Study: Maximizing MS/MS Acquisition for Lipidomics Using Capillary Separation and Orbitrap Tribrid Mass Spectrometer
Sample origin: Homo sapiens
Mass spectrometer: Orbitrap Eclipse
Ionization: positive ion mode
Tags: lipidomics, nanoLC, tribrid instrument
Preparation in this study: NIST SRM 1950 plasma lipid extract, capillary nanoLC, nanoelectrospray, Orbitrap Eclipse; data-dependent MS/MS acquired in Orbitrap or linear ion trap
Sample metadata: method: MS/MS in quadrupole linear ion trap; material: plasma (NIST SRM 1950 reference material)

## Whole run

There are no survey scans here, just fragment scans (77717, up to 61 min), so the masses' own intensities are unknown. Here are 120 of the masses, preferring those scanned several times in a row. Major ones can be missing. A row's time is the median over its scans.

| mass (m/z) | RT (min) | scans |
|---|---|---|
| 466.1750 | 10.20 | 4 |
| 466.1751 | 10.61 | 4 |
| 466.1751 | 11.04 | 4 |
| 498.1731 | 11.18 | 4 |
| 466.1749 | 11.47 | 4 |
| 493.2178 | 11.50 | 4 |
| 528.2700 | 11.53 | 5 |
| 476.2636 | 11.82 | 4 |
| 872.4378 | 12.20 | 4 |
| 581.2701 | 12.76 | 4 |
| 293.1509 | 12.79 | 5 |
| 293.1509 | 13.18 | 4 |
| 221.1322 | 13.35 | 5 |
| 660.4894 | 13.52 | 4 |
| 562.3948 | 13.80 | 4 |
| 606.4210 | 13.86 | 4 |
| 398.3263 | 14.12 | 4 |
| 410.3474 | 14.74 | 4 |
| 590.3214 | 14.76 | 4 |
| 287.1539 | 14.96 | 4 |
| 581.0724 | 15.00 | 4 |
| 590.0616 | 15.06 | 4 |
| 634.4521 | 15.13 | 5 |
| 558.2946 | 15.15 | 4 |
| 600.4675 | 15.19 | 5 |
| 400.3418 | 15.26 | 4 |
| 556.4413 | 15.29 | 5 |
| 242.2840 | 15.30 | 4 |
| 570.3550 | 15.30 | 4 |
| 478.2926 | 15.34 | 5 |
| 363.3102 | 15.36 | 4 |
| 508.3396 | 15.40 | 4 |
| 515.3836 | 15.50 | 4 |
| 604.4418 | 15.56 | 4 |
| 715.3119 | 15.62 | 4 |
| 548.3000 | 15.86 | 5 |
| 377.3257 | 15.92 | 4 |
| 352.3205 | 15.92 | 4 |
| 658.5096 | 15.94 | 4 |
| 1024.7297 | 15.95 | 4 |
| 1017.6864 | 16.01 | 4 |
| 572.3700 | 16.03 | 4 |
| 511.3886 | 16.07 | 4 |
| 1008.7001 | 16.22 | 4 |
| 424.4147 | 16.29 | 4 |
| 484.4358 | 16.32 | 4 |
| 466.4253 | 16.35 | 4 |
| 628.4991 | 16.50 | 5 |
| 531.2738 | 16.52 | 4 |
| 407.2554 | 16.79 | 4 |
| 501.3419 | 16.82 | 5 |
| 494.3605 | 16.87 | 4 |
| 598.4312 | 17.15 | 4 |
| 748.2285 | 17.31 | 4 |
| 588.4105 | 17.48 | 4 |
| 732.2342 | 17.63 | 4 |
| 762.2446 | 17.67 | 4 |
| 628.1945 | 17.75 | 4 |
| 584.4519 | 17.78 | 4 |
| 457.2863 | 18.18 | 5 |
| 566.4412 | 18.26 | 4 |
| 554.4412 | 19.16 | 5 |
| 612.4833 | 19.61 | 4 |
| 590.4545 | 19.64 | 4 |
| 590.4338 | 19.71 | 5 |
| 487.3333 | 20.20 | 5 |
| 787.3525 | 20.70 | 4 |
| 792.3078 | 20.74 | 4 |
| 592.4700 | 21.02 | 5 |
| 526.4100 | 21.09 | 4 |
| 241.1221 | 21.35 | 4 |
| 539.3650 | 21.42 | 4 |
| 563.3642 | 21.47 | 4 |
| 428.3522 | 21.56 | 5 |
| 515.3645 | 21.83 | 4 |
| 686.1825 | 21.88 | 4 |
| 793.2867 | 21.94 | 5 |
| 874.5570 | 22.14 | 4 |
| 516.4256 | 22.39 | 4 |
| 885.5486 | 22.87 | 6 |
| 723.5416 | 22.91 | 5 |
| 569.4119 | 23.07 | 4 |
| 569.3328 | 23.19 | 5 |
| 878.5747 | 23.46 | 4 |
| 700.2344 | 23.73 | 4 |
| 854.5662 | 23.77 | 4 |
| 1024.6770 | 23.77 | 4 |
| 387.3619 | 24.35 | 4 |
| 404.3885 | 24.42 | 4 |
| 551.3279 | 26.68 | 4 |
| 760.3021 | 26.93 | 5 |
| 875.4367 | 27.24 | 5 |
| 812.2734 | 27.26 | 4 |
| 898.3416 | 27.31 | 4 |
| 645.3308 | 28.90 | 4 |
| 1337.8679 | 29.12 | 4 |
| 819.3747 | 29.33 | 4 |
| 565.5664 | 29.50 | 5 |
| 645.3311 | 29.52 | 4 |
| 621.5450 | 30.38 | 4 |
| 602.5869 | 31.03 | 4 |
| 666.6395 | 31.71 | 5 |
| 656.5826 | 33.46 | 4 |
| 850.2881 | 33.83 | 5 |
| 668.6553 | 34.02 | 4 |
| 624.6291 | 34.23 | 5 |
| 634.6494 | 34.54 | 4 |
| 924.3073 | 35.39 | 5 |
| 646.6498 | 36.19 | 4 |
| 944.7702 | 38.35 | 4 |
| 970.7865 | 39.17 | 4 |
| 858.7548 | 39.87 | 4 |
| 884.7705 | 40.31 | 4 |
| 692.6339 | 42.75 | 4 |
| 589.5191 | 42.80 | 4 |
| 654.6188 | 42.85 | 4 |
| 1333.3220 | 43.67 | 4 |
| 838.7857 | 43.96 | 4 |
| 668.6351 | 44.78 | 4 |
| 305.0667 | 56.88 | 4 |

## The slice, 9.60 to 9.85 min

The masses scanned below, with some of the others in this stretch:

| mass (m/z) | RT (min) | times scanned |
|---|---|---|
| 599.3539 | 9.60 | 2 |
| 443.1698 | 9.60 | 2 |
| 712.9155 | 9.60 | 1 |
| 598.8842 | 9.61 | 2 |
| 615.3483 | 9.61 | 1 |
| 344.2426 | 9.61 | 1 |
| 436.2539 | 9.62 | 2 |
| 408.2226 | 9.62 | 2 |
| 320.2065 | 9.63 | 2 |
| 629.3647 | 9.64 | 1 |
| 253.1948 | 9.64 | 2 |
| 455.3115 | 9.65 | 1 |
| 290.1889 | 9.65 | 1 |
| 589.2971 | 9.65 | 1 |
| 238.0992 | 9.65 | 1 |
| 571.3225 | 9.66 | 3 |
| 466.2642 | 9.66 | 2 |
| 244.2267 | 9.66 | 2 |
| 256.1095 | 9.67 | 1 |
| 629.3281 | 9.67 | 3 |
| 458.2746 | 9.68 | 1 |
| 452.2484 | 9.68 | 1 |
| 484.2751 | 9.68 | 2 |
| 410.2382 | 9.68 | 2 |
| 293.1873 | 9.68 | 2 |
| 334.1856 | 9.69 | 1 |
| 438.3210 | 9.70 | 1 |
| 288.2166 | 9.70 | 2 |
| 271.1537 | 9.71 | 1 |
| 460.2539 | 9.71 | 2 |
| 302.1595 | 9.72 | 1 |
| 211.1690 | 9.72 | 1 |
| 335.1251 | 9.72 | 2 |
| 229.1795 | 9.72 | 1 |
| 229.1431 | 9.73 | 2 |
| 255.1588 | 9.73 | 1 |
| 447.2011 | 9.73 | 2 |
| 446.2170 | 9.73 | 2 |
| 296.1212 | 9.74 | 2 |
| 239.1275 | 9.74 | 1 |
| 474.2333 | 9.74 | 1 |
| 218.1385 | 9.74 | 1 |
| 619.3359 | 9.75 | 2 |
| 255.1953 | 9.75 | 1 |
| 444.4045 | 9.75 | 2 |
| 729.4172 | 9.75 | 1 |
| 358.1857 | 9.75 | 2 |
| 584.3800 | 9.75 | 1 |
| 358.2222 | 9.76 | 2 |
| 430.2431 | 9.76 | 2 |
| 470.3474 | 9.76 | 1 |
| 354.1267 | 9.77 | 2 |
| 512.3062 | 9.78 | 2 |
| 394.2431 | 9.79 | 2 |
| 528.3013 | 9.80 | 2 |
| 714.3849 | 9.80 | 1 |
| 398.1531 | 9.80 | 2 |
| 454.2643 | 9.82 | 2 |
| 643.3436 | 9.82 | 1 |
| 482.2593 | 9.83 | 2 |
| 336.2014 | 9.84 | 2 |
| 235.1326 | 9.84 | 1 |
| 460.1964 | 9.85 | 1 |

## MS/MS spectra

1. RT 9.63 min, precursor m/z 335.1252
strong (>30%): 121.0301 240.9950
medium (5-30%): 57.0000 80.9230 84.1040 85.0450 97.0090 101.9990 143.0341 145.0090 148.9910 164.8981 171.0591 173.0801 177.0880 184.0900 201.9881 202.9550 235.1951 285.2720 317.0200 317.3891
Tentative composition C19H20NaO4+.

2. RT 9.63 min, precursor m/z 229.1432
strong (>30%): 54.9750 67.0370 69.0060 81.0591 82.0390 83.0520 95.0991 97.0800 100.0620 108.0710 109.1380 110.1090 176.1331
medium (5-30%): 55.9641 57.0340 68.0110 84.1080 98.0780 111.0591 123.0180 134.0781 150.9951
The ion is C12H21O4+. This scan alone may not settle the call. Much of the strong signal is not assigned to this ion.

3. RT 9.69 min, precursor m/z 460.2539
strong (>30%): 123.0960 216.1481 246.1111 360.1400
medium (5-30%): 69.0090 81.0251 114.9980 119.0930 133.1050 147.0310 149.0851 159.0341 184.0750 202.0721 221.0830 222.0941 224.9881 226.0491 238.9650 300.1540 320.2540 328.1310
Tentative composition C22H38NO9+. This scan alone may not settle the call.

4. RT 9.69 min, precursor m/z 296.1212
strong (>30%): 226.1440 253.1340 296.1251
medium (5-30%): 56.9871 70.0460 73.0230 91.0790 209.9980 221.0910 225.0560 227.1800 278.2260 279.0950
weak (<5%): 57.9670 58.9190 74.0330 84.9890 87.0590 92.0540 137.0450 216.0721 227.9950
Formula: undetermined. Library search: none.

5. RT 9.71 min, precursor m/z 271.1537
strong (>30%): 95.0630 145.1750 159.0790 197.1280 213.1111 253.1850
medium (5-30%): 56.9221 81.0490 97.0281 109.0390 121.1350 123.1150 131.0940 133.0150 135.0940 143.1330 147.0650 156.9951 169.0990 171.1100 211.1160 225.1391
Formula: undetermined. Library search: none.

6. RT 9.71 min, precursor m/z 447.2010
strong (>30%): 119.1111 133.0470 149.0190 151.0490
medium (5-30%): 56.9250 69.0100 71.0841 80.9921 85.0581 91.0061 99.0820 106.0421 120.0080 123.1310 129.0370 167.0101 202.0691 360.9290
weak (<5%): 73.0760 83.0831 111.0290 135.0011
The ion is C24H31O8+. This scan alone may not settle the call. Much of the strong signal is not assigned to this ion.

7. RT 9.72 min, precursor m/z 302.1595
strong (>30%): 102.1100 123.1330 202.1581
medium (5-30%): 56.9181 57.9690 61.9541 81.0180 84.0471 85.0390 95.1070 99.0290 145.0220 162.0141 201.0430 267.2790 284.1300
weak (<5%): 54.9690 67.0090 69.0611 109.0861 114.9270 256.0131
Tentative composition C14H24NO6+. This scan alone may not settle the call. Much of the strong signal is not assigned to this ion.

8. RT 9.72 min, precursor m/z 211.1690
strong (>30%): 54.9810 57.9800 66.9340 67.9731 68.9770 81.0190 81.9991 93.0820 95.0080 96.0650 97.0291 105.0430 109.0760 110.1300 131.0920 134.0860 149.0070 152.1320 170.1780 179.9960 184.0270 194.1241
Formula: undetermined. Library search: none.

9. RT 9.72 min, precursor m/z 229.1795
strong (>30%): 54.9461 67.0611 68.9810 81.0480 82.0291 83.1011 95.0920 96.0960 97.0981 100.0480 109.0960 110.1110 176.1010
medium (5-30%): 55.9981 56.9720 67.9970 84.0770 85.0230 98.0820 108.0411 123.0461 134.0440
Formula: undetermined. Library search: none.

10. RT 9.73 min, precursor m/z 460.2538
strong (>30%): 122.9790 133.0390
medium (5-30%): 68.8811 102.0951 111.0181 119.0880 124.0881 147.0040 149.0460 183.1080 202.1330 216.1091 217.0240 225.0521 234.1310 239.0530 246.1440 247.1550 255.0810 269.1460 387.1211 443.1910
Tentative composition C22H38NO9+. This scan alone may not settle the call. Much of the strong signal is not assigned to this ion.

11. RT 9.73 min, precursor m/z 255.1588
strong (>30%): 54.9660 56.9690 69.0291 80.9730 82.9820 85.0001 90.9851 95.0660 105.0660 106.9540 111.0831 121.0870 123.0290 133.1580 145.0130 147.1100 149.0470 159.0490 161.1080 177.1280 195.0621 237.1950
Formula: undetermined. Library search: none.

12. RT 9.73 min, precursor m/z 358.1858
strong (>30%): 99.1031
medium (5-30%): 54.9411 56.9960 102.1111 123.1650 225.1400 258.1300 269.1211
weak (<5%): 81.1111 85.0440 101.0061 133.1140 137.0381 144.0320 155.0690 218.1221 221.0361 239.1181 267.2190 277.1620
The ion is C17H28NO7+. This scan alone may not settle the call. Estimated probability 0.96.
Peak assignments: 56.9960: C2HO2+

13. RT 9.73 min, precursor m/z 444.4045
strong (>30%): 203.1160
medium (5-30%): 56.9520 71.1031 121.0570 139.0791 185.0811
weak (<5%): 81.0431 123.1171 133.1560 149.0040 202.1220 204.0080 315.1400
Tentative composition C26H54NO4+. This scan alone may not settle the call.

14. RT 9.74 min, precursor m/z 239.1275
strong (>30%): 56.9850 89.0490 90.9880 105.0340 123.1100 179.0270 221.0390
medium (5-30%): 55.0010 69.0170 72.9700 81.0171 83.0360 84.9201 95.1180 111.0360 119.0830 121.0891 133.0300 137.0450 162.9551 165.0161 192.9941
Formula: undetermined. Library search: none.

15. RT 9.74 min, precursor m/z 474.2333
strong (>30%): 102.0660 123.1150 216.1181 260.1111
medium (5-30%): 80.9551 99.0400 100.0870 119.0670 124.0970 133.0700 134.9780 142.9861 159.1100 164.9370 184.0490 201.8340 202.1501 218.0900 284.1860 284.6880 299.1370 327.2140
Formula: undetermined. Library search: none.

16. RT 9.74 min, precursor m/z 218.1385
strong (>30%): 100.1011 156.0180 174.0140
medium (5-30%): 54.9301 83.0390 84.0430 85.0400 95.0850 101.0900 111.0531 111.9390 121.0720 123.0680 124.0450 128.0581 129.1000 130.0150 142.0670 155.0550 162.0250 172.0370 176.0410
Tentative composition C10H20NO4+. Much of the strong signal is not assigned to this ion.

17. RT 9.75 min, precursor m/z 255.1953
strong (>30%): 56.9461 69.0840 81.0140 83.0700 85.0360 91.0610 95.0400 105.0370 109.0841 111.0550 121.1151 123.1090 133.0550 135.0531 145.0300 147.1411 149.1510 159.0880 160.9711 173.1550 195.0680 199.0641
Formula: undetermined. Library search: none.

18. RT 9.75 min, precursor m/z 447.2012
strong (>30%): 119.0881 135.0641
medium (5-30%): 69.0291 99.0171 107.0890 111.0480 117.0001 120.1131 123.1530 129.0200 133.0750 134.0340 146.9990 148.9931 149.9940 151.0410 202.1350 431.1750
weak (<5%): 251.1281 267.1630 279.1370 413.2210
The ion is C24H31O8+. This scan alone may not settle the call. Much of the strong signal is not assigned to this ion.

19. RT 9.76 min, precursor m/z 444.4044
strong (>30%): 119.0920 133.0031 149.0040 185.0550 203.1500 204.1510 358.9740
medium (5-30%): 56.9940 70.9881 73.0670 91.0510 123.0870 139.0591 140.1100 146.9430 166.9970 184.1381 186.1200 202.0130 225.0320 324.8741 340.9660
Tentative composition C26H54NO4+. Much of the strong signal is not assigned to this ion.

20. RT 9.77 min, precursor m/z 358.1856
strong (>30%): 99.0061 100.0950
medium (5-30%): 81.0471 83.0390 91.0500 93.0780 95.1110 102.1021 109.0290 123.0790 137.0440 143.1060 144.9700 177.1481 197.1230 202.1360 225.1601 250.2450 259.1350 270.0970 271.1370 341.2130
The ion is C17H28NO7+. This scan alone may not settle the call. Much of the strong signal is not assigned to this ion.

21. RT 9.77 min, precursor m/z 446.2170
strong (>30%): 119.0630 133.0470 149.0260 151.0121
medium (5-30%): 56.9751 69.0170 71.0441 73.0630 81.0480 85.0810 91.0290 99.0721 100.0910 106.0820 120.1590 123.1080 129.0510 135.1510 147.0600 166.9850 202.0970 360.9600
Tentative composition C24H32NO7+. This scan alone may not settle the call. Much of the strong signal is not assigned to this ion.

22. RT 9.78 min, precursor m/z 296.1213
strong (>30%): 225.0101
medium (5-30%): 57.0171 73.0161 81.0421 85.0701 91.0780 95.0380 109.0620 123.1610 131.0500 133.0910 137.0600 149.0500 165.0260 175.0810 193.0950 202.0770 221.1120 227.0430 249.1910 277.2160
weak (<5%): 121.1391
The ion is C17H18N3S+. This scan alone may not settle the call. Much of the strong signal is not assigned to this ion.

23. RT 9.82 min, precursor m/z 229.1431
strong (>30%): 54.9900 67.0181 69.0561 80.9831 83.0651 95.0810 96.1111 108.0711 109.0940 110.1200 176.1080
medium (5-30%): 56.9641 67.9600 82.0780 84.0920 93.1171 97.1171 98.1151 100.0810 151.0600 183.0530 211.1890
The ion is C12H21O4+. This scan alone may not settle the call. Much of the strong signal is not assigned to this ion.

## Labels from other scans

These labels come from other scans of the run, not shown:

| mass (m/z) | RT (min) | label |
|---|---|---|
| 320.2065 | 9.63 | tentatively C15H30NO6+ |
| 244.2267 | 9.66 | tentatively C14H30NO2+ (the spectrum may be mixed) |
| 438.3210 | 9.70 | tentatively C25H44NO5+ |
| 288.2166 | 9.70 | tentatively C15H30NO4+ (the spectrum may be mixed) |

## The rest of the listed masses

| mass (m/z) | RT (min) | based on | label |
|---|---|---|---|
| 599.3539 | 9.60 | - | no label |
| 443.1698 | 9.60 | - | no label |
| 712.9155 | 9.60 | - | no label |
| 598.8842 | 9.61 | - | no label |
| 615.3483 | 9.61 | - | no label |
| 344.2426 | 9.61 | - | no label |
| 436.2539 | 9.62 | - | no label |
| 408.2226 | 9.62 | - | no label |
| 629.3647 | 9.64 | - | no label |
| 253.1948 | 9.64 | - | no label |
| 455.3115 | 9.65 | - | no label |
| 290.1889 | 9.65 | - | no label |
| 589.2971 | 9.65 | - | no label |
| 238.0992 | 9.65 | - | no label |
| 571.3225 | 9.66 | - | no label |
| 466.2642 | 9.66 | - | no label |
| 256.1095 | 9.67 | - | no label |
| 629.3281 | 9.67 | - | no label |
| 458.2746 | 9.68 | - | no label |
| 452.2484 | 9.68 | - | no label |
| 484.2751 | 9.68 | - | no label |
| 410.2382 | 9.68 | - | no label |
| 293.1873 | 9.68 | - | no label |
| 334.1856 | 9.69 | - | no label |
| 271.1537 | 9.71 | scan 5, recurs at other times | no label (perhaps background, or a peak's tail) |
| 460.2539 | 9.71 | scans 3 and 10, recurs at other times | tentatively C22H38NO9+ (perhaps background, or a peak's tail) |
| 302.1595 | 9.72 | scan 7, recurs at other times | tentatively C14H24NO6+ (the spectrum may be mixed) (perhaps background, or a peak's tail) |
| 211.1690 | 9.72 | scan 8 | no label |
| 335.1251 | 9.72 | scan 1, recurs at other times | tentatively C19H20NaO4+ (perhaps background, or a peak's tail) |
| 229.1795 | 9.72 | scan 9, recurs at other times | no label (perhaps background, or a peak's tail) |
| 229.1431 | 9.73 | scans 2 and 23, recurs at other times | probably C12H21O4+ (the spectrum may be mixed) (perhaps background, or a peak's tail) |
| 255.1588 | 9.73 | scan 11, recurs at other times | no label (perhaps background, or a peak's tail) |
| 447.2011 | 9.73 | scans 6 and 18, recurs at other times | probably C24H31O8+ (the spectrum may be mixed) (perhaps background, or a peak's tail) |
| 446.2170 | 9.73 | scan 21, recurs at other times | tentatively C24H32NO7+ (the spectrum may be mixed) (perhaps background, or a peak's tail) |
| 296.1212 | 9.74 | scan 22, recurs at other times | probably C17H18N3S+ (the spectrum may be mixed) (perhaps background, or a peak's tail) |
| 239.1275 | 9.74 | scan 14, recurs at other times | no label (perhaps background, or a peak's tail) |
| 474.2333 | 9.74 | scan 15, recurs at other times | no label (perhaps background, or a peak's tail) |
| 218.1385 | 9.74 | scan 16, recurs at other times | tentatively C10H20NO4+ (the spectrum may be mixed) (perhaps background, or a peak's tail) |
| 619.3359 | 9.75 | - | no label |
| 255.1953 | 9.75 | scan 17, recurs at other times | no label (perhaps background, or a peak's tail) |
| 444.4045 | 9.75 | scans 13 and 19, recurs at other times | tentatively C26H54NO4+ (perhaps background, or a peak's tail) |
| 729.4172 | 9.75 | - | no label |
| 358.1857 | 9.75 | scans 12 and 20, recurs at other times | probably C17H28NO7+ (perhaps background, or a peak's tail) |
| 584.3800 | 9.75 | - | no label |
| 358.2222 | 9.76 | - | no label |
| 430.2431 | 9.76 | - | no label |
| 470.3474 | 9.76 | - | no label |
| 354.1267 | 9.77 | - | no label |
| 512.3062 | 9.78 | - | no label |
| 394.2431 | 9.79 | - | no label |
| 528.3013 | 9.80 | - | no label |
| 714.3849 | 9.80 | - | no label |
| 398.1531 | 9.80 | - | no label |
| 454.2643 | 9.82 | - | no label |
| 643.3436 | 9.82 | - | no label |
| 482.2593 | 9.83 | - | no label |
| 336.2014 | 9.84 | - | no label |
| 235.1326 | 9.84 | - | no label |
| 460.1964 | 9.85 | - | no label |